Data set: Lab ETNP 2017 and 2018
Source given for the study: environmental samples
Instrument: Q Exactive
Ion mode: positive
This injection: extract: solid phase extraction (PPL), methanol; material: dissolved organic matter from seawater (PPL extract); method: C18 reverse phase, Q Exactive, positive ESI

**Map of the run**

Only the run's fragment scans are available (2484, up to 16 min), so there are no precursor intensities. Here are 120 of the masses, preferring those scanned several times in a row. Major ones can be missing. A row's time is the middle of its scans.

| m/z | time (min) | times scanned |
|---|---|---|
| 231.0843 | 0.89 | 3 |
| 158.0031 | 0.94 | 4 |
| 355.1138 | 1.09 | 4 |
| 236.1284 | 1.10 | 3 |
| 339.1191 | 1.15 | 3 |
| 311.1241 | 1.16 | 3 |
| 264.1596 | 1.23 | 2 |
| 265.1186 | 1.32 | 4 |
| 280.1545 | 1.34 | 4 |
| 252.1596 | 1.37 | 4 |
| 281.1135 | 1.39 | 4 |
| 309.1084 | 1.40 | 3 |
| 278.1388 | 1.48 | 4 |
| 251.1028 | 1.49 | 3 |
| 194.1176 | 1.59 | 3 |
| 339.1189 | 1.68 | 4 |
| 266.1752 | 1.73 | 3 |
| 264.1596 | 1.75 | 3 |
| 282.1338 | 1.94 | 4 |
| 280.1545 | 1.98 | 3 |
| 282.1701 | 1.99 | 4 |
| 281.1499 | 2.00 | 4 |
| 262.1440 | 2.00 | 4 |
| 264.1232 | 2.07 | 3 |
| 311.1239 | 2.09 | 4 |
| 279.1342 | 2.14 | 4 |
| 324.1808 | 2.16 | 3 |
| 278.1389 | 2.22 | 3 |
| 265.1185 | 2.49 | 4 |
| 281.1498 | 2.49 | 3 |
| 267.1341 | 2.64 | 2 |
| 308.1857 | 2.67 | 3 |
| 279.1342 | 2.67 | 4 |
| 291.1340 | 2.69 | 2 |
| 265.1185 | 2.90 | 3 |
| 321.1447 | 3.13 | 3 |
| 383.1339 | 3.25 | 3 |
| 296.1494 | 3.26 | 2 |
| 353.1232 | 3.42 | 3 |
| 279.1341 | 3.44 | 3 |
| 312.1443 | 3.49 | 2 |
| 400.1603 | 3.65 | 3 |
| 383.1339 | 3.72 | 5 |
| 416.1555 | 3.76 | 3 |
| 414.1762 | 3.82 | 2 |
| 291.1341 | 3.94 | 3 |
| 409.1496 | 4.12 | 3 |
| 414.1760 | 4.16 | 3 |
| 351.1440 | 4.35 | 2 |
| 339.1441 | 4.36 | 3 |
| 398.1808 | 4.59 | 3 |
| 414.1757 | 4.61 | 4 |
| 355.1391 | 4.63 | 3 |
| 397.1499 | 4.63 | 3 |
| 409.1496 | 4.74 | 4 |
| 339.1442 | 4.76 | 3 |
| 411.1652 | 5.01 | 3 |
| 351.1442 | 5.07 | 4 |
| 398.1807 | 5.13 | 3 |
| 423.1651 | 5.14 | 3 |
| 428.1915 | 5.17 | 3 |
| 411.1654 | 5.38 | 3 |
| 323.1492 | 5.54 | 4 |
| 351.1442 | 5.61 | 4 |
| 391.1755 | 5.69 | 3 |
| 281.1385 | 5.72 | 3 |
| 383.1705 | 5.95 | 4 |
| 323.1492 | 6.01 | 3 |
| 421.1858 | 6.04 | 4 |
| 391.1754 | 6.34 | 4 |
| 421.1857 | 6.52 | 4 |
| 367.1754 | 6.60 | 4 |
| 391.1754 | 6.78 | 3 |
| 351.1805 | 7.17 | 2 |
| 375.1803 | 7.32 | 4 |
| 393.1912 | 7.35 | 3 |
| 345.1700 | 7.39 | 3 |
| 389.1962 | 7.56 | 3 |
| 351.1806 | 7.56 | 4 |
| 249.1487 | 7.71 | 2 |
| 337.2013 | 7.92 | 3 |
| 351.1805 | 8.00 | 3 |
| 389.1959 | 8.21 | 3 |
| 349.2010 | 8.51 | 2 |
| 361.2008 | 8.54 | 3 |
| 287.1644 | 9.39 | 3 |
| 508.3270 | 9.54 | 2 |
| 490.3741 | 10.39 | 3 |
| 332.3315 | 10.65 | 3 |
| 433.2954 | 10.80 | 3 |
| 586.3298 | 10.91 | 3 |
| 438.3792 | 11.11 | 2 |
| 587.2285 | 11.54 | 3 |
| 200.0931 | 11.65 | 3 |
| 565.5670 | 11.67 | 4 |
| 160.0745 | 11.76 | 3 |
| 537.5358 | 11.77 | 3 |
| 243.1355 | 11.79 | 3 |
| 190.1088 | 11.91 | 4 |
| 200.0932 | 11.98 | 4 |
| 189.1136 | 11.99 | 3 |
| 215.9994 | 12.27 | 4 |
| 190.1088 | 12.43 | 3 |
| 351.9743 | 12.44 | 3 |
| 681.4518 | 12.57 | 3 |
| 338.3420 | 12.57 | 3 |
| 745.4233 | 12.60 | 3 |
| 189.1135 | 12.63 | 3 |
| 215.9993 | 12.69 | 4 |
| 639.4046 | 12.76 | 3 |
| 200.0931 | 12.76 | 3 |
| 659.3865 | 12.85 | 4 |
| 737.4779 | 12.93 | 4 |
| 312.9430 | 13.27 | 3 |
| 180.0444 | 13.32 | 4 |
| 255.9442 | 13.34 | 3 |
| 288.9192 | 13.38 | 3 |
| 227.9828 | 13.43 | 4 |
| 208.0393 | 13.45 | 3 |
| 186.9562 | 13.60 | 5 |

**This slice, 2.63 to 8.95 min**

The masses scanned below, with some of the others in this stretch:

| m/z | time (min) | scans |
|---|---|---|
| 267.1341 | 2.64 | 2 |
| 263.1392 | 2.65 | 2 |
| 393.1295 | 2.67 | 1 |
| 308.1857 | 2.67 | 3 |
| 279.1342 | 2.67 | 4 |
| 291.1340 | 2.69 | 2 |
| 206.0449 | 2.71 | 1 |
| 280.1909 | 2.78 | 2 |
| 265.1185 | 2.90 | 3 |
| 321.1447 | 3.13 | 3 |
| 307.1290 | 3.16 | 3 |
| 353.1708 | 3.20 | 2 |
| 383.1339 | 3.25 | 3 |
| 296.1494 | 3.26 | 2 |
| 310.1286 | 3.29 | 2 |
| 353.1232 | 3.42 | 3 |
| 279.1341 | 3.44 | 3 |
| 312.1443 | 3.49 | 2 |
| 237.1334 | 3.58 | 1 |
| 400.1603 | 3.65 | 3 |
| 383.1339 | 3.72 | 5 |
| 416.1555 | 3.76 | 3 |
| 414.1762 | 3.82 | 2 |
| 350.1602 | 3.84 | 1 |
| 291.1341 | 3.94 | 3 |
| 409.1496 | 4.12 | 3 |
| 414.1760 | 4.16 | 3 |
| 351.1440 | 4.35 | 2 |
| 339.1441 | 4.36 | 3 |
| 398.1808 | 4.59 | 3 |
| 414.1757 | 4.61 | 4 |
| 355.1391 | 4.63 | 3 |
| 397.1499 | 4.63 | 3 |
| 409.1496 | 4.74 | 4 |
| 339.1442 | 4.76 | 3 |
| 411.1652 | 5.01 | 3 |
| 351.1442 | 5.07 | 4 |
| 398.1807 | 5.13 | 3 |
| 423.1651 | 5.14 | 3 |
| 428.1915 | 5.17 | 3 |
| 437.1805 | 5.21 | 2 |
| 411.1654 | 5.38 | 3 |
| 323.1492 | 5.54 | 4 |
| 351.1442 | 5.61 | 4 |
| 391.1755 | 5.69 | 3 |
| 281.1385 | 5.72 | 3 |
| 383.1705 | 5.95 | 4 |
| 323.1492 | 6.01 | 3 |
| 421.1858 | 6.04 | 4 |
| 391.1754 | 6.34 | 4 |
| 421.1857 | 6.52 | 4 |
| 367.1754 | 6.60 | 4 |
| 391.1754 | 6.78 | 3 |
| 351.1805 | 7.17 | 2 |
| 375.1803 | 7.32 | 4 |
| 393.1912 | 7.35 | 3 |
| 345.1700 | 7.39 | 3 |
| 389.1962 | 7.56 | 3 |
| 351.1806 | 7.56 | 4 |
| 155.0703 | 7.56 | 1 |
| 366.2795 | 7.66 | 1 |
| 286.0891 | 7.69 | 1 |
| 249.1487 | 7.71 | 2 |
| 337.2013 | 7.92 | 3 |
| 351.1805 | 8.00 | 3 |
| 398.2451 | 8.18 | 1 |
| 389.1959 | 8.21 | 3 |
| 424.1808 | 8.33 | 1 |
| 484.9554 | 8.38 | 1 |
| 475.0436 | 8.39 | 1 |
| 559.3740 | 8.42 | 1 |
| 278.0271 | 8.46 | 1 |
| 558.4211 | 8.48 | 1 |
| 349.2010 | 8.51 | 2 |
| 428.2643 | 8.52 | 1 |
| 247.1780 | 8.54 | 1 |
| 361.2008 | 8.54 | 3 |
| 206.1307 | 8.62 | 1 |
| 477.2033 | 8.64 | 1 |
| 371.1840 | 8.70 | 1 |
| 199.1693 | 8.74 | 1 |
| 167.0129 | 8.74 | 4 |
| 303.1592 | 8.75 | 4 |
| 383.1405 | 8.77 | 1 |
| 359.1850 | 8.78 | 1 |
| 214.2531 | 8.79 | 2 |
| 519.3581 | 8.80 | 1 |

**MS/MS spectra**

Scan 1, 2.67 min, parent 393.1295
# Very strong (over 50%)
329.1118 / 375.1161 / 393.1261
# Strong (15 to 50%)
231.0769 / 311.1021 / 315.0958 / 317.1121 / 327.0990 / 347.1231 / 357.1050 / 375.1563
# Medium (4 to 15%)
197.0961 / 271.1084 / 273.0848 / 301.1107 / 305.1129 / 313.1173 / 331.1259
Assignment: Losses from the precursor: CH2O2 to 347.1231, C6H10O5 to 231.0769. Formula: undetermined. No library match.

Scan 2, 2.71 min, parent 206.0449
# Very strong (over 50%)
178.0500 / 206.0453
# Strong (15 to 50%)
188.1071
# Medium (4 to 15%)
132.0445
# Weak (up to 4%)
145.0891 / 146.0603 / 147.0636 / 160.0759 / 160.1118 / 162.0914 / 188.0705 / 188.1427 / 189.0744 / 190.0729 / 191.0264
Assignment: Likely xanthurenic acid, O=C(O)c1cc(O)c2cccc(O)c2n1 (C10H7NO4, [M+H]+). Class: Quinolines and derivatives. A better scan would help confirm this.
Structure candidates for C10H7NO4 [M+H]+, most likely first:
  0.70 xanthurenic acid, O=C(O)c1cc(O)c2cccc(O)c2n1
  0.30 something else
Annotated peaks:
  132.0445 C8H6NO+ (C2H2O3 lost)
  178.0500 C9H8NO3+ (CO lost)
  206.0453 C10H8NO4+ (precursor)

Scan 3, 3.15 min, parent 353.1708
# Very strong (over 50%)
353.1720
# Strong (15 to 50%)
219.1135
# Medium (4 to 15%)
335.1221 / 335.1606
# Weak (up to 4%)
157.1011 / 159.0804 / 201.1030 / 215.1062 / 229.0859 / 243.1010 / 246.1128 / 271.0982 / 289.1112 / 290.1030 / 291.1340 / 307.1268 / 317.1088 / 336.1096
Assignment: Tentative composition C17H25N2O6+. A better scan would help confirm this.
Structure candidates for C17H24N2O6 [M+H]+, most likely first:
  0.16 CCn1c(=O)c(=O)n(CC(O)C(O)C(O)CO)c2cc(C)c(C)cc21
  0.05 COC(=O)CCN(CCOC(C)=O)c1cc(NC(C)=O)ccc1OC
  0.79 something else
Annotated peaks:
  157.1011 C12H13+
  159.0804 C11H11O+
  201.1030 C12H13N2O+
  215.1062 C14H15O2+
  219.1135 C12H15N2O2+
  229.0859 C14H13O3+
  243.1010 C15H15O3+
  246.1128 C14H16NO3+
  290.1030 C15H16NO5+
  291.1340 C15H19N2O4+ (C2H6O2 lost)
  335.1606 C17H23N2O5+ (H2O lost)
  353.1720 C17H25N2O6+ (precursor)

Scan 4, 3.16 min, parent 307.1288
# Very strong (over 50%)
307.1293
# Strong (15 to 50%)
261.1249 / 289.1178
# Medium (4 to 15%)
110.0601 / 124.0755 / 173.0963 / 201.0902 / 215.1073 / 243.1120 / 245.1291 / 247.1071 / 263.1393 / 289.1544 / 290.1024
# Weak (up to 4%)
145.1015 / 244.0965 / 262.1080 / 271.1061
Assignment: Tentative composition C15H19N2O5+.
Annotated peaks:
  110.0601 C6H8NO+
  124.0755 C7H10NO+
  173.0963 C12H13O+
  201.0902 C13H13O2+
  215.1073 C14H15O2+ (CH4N2O3 lost)
  244.0965 C14H14NO3+ (CH5NO2 lost)
  245.1291 C14H17N2O2+ (CH2O3 lost)
  247.1071 C13H15N2O3+ (C2H4O2 lost)
  262.1080 C14H16NO4+ (CH3NO lost)
  263.1393 C14H19N2O3+ (CO2 lost)
  289.1178 C15H17N2O4+ (H2O lost)
  290.1024 C15H16NO5+ (NH3 lost)
  307.1293 C15H19N2O5+ (precursor)

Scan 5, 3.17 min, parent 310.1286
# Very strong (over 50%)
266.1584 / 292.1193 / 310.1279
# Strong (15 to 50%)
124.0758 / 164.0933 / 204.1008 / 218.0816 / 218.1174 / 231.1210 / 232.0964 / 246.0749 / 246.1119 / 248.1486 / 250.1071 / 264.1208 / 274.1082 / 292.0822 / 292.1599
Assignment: Likely formula C15H19NO6 ([M+H]+, ion C15H20NO6+). A better scan would help confirm this.
Annotated peaks:
  124.0758 C7H10NO+
  218.0816 C12H12NO3+ (C3H8O3 lost)
  218.1174 C13H16NO2+ (C2H4O4 lost)
  232.0964 C13H14NO3+ (C2H6O3 lost)
  246.1119 C14H16NO3+ (CH2O2 + H2O lost)
  250.1071 C13H16NO4+ (C2H4O2 lost)
  274.1082 C15H16NO4+ (2 H2O lost)
  292.1193 C15H18NO5+ (H2O lost)
  310.1279 C15H20NO6+ (precursor)

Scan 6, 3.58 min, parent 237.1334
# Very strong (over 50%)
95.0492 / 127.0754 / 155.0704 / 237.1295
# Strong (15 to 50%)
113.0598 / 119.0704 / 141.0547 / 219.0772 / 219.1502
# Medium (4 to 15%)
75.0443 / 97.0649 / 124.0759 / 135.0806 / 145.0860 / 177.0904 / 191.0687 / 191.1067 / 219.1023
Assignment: Ranked ion formulas (unconfirmed): C10H21O6+ 0.61. The first would be C10H20O6 as [M+H]+. If C10H21O6+: assigned product ions: 155.0704 C8H11O3+, 141.0547 C7H9O3+, 135.0806 C9H11O+, 127.0754 C7H11O2+, 119.0704 C5H11O3+, 113.0598 C6H9O2+, 97.0649 C6H9O+, 95.0492 C6H7O+, 75.0443 C3H7O2+. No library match.

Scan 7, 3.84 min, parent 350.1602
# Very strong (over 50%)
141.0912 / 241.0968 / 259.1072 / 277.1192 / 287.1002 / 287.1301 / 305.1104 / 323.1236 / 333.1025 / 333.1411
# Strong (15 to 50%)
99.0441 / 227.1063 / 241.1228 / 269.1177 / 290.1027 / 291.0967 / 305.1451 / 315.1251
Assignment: Small ions: 141.0912 C8H13O2+, 99.0441 C5H7O2+. Formula: undetermined. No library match.

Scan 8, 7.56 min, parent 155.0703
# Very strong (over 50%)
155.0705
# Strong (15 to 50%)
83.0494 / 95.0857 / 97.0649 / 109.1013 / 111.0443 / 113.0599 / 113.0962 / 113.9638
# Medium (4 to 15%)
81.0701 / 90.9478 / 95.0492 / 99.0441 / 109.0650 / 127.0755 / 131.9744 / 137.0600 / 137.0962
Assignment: The ion is C8H11O3+.
Annotated peaks:
  81.0701 C6H9+ (C2H2O3 lost)
  83.0494 C5H7O+ (C3H4O2 lost)
  95.0492 C6H7O+ (C2H4O2 lost)
  97.0649 C6H9O+ (C2H2O2 lost)
  99.0441 C5H7O2+ (C3H4O lost)
  109.0650 C7H9O+ (CH2O2 lost)
  111.0443 C6H7O2+ (C2H4O lost)
  113.0599 C6H9O2+ (C2H2O lost)
  127.0755 C7H11O2+ (CO lost)
  137.0600 C8H9O2+ (H2O lost)
  155.0705 C8H11O3+ (precursor)

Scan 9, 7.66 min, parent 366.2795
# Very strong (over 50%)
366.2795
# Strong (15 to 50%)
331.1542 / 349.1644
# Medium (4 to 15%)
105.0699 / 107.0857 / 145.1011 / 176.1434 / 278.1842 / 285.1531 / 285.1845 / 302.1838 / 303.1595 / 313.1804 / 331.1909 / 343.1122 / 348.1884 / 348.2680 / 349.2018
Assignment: Small ions: 107.0857 C8H11+, 105.0699 C8H9+. Formula: undetermined. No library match.

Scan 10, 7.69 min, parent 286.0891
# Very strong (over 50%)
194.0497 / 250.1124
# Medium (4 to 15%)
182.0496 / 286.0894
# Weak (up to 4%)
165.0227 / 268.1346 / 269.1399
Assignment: Likely formula C11H16ClN5S ([M+H]+, ion C11H17ClN5S+).
Annotated peaks:
  182.0496 C6H8N5S+
  194.0497 C7H8N5S+ (C4H9Cl lost)
  250.1124 C11H16N5S+ (HCl lost)
  286.0894 C11H17ClN5S+ (precursor)

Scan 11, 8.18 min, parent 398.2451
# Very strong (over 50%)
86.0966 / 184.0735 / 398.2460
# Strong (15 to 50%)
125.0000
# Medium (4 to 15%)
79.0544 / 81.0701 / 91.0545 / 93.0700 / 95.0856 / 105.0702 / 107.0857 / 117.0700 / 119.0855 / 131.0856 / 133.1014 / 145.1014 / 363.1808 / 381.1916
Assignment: Tentative composition C21H37NO4P+.
Annotated peaks:
  79.0544 C6H7+
  81.0701 C6H9+
  86.0966 C5H12N+
  91.0545 C7H7+
  93.0700 C7H9+
  95.0856 C7H11+
  105.0702 C8H9+
  107.0857 C8H11+
  117.0700 C9H9+
  119.0855 C9H11+
  125.0000 C2H6O4P+
  131.0856 C10H11+
  133.1014 C10H13+
  184.0735 C5H15NO4P+
  398.2460 C21H37NO4P+ (precursor)

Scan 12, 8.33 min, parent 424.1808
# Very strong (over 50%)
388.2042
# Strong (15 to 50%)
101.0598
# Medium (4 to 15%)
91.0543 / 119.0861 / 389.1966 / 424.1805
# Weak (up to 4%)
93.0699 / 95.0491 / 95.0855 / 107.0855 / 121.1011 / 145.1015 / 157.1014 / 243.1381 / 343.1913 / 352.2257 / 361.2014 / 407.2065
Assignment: Losses from the precursor: HCl to 388.2042. Small ions: 101.0598 C5H9O2+, 91.0543 C7H7+. Formula: undetermined. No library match.

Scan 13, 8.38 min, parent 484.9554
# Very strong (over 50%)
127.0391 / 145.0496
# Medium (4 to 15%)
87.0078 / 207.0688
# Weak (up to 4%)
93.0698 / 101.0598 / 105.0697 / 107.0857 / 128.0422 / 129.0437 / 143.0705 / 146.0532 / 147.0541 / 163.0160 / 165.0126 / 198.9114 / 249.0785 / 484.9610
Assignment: Small ions: 145.0496 C6H9O4+, 127.0391 C6H7O3+, 87.0078 C3H3O3+. Formula: undetermined. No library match.

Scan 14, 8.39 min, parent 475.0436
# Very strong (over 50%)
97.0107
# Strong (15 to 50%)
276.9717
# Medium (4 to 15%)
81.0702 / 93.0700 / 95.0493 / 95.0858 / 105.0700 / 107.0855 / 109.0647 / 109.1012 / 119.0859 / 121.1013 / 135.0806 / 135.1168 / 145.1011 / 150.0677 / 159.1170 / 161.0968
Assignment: Small ions: 159.1170 C12H15+, 135.0806 C9H11O+, 109.0647 C7H9O+, 107.0855 C8H11+, 105.0700 C8H9+, 95.0858 C7H11+, 93.0700 C7H9+, 81.0702 C6H9+. Formula: undetermined. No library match.

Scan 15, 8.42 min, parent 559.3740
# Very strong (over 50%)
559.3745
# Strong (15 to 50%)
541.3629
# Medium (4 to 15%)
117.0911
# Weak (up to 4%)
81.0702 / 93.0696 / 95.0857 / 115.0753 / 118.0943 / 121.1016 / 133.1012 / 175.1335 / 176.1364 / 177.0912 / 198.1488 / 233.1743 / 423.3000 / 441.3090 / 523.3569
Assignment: Tentative composition C32H51N2O6+. A better scan would help confirm this.
Annotated peaks:
  81.0702 C6H9+
  93.0696 C7H9+
  95.0857 C7H11+
  115.0753 C6H11O2+
  117.0911 C6H13O2+
  121.1016 C9H13+
  133.1012 C10H13+
  175.1335 C9H19O3+
  177.0912 C11H13O2+
  198.1488 C11H20NO2+
  233.1743 C12H25O4+
  423.3000 C27H39N2O2+
  541.3629 C32H49N2O5+ (H2O lost)
  559.3745 C32H51N2O6+ (precursor)

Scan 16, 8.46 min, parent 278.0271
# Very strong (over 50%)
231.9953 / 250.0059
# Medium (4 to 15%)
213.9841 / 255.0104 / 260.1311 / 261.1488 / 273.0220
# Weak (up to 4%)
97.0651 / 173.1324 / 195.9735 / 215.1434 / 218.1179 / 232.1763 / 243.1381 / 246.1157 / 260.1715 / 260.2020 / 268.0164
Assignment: Likely metal adduct ion.

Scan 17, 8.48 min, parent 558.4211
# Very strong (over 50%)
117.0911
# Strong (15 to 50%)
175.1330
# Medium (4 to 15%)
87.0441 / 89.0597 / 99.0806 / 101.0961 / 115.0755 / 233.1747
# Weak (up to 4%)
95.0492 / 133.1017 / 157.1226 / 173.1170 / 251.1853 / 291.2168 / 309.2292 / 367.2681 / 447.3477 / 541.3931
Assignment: Tentatively PPG (9), CC(O)COC(C)COC(C)COC(C)COC(C)COC(C)COC(C)COC(C)COC(C)CO (C27H56O10, [M+NH4]+). Class: Organooxygen compounds.
Structure candidates for C27H56O10 [M+NH4]+, most likely first:
  0.66 PPG (9), CC(O)COC(C)COC(C)COC(C)COC(C)COC(C)COC(C)COC(C)COC(C)CO
  0.34 something else
Annotated peaks:
  87.0441 C4H7O2+
  89.0597 C4H9O2+
  99.0806 C6H11O+
  101.0961 C6H13O+
  115.0755 C6H11O2+
  117.0911 C6H13O2+
  175.1330 C9H19O3+
  233.1747 C12H25O4+

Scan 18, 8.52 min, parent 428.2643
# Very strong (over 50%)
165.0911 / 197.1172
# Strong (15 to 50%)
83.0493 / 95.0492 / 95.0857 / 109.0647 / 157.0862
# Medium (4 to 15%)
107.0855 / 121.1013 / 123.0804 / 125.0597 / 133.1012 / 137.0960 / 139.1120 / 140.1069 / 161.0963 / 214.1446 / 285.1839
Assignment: Likely formula C22H37NO7 ([M+H]+, ion C22H38NO7+).
Annotated peaks:
  83.0493 C5H7O+
  95.0492 C6H7O+
  95.0857 C7H11+
  107.0855 C8H11+
  109.0647 C7H9O+
  121.1013 C9H13+
  123.0804 C8H11O+
  125.0597 C7H9O2+
  133.1012 C10H13+
  137.0960 C9H13O+
  139.1120 C9H15O+
  140.1069 C8H14NO+
  157.0862 C8H13O3+
  161.0963 C11H13O+
  165.0911 C10H13O2+
  197.1172 C11H17O3+
  214.1446 C11H20NO3+

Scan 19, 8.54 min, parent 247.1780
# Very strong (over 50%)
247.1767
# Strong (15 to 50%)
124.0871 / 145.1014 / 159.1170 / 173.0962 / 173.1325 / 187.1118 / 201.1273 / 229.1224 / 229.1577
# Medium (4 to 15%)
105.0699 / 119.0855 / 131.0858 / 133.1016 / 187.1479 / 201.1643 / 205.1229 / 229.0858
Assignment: Formula: undetermined. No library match.

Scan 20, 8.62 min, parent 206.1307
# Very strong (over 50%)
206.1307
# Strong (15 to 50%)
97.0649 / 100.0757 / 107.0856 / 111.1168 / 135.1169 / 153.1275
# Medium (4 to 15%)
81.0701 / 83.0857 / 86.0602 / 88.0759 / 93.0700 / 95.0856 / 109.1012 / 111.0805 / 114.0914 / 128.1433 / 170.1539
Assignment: Tentative composition C10H21ClNO+.
Annotated peaks:
  81.0701 C6H9+
  83.0857 C6H11+
  86.0602 C4H8NO+
  88.0759 C4H10NO+
  93.0700 C7H9+
  95.0856 C7H11+
  97.0649 C6H9O+
  100.0757 C5H10NO+
  107.0856 C8H11+
  109.1012 C8H13+
  111.0805 C7H11O+
  111.1168 C8H15+ (C2H6ClNO lost)
  114.0914 C6H12NO+ (C4H9Cl lost)
  128.1433 C8H18N+ (C2H3ClO lost)
  170.1539 C10H20NO+ (HCl lost)
  206.1307 C10H21ClNO+ (precursor)

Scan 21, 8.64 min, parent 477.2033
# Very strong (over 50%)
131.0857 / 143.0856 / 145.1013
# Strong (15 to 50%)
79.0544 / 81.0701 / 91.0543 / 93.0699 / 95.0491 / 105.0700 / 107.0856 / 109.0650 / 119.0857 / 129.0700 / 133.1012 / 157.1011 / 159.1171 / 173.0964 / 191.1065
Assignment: Small ions: 159.1171 C12H15+, 157.1011 C12H13+, 143.0856 C11H11+, 133.1012 C10H13+, 131.0857 C10H11+, 129.0700 C10H9+, 119.0857 C9H11+, 109.0650 C7H9O+, 107.0856 C8H11+, 105.0700 C8H9+, 95.0491 C6H7O+, 93.0699 C7H9+, 91.0543 C7H7+, 81.0701 C6H9+, 79.0544 C6H7+. Often a marker: 91.0543 (benzyl or tropylium); isomers are possible. Ranked ion formulas (unconfirmed): C25H34O7P+ 0.23. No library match.

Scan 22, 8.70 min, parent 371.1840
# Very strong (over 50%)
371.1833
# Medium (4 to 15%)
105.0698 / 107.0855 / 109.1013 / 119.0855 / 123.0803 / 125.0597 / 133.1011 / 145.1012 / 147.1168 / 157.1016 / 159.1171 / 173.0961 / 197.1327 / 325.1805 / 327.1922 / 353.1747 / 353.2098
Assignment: Tentative composition C20H28NaO5+. This ion alone may not settle the call.
Annotated peaks:
  105.0698 C8H9+
  107.0855 C8H11+
  109.1013 C8H13+
  119.0855 C9H11+
  123.0803 C8H11O+
  125.0597 C7H9O2+
  133.1011 C10H13+
  147.1168 C11H15+
  157.1016 C12H13+
  159.1171 C12H15+
  173.0961 C12H13O+
  197.1327 C15H17+
  371.1833 C20H28NaO5+ (precursor)

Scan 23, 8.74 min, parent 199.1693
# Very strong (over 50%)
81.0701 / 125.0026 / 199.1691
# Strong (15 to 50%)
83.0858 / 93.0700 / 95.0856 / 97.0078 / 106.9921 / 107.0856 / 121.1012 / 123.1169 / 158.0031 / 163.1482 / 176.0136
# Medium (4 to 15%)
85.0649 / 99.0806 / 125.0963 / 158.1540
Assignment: Likely formula C12H22O2 ([M+H]+, ion C12H23O2+).
Annotated peaks:
  81.0701 C6H9+
  83.0858 C6H11+
  85.0649 C5H9O+
  93.0700 C7H9+
  95.0856 C7H11+
  99.0806 C6H11O+
  107.0856 C8H11+
  121.1012 C9H13+
  123.1169 C9H15+ (C3H8O2 lost)
  125.0963 C8H13O+ (C4H10O lost)
  163.1482 C12H19+ (2 H2O lost)
  199.1691 C12H23O2+ (precursor)

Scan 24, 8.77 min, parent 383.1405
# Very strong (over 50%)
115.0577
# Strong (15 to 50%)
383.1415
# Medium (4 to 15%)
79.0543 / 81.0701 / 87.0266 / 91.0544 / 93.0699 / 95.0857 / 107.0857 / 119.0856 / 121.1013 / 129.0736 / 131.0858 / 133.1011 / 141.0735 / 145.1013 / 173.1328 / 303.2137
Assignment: Small ions: 133.1011 C10H13+, 131.0858 C10H11+, 121.1013 C9H13+, 119.0856 C9H11+, 107.0857 C8H11+, 95.0857 C7H11+, 93.0699 C7H9+, 91.0544 C7H7+, 81.0701 C6H9+. Formula: undetermined. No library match.

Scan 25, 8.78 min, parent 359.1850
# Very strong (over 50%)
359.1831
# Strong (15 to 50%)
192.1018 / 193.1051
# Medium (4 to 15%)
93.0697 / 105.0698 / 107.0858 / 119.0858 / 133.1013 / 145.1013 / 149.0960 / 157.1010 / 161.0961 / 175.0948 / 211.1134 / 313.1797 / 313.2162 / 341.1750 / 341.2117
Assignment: Losses from the precursor: H2O to 341.1750, CH2O2 to 313.1797. Small ions: 157.1010 C12H13+, 149.0960 C10H13O+, 133.1013 C10H13+, 119.0858 C9H11+, 107.0858 C8H11+, 105.0698 C8H9+, 93.0697 C7H9+. Formula: undetermined. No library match.

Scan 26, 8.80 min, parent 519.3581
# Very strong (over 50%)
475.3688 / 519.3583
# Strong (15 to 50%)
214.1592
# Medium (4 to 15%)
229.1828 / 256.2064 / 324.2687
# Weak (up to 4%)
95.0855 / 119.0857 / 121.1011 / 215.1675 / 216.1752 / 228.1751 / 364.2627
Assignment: Likely formula C33H46N2O3 ([M+H]+, ion C33H47N2O3+).
Annotated peaks:
  214.1592 C15H20N+
  229.1828 C16H23N+•
  256.2064 C18H26N+
  324.2687 C23H34N+
  475.3688 C32H47N2O+ (CO2 lost)
  519.3583 C33H47N2O3+ (precursor)

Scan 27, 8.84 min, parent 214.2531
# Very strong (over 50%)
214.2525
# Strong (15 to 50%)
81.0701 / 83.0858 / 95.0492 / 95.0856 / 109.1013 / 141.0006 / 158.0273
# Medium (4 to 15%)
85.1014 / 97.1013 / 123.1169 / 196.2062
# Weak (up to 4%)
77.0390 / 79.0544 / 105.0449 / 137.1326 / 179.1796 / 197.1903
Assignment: The ion is C14H32N+.

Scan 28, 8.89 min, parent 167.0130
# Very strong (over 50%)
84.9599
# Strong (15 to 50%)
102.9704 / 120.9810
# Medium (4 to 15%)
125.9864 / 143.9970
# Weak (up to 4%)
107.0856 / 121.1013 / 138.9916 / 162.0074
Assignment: Likely inorganic or metal-containing ion.

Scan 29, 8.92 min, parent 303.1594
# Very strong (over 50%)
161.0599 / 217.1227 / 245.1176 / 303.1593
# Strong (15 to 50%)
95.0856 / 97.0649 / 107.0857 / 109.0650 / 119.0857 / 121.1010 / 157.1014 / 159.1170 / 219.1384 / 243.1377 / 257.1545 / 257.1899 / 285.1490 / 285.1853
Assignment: The ion is C18H23O4+. A better scan would help confirm this.
Annotated peaks:
  95.0856 C7H11+
  97.0649 C6H9O+
  107.0857 C8H11+
  109.0650 C7H9O+
  119.0857 C9H11+
  121.1010 C9H13+
  157.1014 C12H13+
  159.1170 C12H15+
  161.0599 C10H9O2+
  217.1227 C14H17O2+ (C4H6O2 lost)
  219.1384 C14H19O2+ (C4H4O2 lost)
  243.1377 C16H19O2+ (C2H4O2 lost)
  245.1176 C15H17O3+ (C3H6O lost)
  257.1545 C17H21O2+ (CH2O2 lost)
  285.1490 C18H21O3+ (H2O lost)
  303.1593 C18H23O4+ (precursor)

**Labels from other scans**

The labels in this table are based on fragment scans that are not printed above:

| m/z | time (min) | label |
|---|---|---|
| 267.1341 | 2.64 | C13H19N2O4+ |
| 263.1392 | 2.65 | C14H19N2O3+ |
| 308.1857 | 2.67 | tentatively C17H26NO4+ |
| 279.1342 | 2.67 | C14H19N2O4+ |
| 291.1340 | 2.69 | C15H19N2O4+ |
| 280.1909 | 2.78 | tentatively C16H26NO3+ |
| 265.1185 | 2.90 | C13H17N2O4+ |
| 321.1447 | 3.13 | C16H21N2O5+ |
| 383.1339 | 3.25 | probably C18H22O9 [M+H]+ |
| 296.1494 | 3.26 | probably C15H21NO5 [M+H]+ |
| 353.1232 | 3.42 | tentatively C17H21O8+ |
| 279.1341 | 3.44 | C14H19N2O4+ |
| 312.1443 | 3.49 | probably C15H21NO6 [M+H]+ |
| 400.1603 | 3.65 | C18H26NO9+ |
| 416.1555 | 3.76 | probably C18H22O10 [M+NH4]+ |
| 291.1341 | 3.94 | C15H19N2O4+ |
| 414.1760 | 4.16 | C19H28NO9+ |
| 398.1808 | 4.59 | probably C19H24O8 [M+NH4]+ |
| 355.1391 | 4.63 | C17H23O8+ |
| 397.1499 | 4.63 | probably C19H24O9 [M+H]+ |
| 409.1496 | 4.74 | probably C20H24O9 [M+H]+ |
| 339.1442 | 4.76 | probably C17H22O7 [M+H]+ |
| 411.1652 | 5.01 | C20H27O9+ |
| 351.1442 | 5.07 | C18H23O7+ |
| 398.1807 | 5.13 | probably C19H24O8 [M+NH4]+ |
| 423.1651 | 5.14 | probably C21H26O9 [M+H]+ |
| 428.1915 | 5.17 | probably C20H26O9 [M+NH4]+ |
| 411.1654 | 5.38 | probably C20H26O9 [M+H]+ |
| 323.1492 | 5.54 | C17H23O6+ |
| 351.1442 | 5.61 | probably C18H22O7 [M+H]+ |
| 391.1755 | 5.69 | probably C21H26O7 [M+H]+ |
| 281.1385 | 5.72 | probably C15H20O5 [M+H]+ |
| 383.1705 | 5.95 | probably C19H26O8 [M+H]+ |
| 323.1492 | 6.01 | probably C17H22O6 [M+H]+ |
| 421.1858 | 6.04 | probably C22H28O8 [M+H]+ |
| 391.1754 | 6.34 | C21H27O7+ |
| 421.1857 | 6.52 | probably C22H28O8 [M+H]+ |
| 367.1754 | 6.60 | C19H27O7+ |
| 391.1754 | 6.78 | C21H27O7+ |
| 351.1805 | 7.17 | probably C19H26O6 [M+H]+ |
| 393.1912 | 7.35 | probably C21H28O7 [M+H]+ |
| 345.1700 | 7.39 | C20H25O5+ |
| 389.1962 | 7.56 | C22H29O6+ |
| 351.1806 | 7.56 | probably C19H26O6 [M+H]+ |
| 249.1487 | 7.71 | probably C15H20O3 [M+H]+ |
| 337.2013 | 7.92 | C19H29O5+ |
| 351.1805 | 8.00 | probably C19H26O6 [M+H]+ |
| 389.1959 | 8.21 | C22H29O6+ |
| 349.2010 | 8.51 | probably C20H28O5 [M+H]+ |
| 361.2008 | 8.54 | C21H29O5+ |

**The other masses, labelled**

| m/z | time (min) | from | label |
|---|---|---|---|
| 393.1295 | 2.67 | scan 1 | not assigned |
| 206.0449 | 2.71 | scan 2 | likely xanthurenic acid, C10H7NO4 [M+H]+ |
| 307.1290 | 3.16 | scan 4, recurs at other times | tentatively C15H19N2O5+ (perhaps background, or a peak's tail) |
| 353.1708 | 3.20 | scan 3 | tentatively C17H25N2O6+ |
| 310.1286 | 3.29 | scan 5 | probably C15H19NO6 [M+H]+ |
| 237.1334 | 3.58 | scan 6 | not assigned |
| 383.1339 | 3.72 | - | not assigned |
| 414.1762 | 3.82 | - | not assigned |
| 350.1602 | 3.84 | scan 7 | not assigned |
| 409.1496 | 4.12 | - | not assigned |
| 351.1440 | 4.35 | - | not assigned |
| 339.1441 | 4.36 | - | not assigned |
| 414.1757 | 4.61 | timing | probably [M+NH4]+ of the molecule that gives 397.1499 (C19H24O9) |
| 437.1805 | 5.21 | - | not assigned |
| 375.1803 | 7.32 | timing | probably [M+H-H2O]+ of the molecule that gives 393.1912 (C21H28O7) |
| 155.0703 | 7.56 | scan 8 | C8H11O3+ |
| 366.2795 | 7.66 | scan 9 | not assigned |
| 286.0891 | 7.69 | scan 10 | probably C11H16ClN5S [M+H]+ |
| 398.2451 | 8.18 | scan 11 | tentatively C21H37NO4P+ |
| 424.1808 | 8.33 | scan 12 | not assigned |
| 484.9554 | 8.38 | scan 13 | not assigned |
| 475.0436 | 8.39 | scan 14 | not assigned |
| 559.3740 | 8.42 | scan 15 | tentatively C32H51N2O6+ |
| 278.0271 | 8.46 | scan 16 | probably a metal adduct ion |
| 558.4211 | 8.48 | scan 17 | tentatively PPG (9), C27H56O10 [M+NH4]+, usually a lab contaminant |
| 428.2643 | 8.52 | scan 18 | probably C22H37NO7 [M+H]+ |
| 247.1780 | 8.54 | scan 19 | not assigned |
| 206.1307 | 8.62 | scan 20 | tentatively C10H21ClNO+ |
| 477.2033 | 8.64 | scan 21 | not assigned |
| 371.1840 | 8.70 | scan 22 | tentatively C20H28NaO5+ |
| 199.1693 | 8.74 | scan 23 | probably C12H22O2 [M+H]+ |
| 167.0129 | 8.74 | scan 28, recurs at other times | probably an inorganic or metal-containing ion (perhaps background, or a peak's tail) |
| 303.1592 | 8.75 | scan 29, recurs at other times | probably C18H23O4+ (perhaps background, or a peak's tail) |
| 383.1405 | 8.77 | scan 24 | not assigned |
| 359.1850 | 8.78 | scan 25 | not assigned |
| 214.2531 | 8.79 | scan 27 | probably C14H32N+ |
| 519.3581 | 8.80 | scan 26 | probably C33H46N2O3 [M+H]+ |

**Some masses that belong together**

- At 4.63 min, 2 masses probably come from one molecule, C19H24O9: 397.1499 [M+H]+ and 414.1757 [M+NH4]+.
- At 7.35 min, 2 masses probably come from one molecule, C21H28O7: 393.1912 [M+H]+ and 375.1803 [M+H-H2O]+.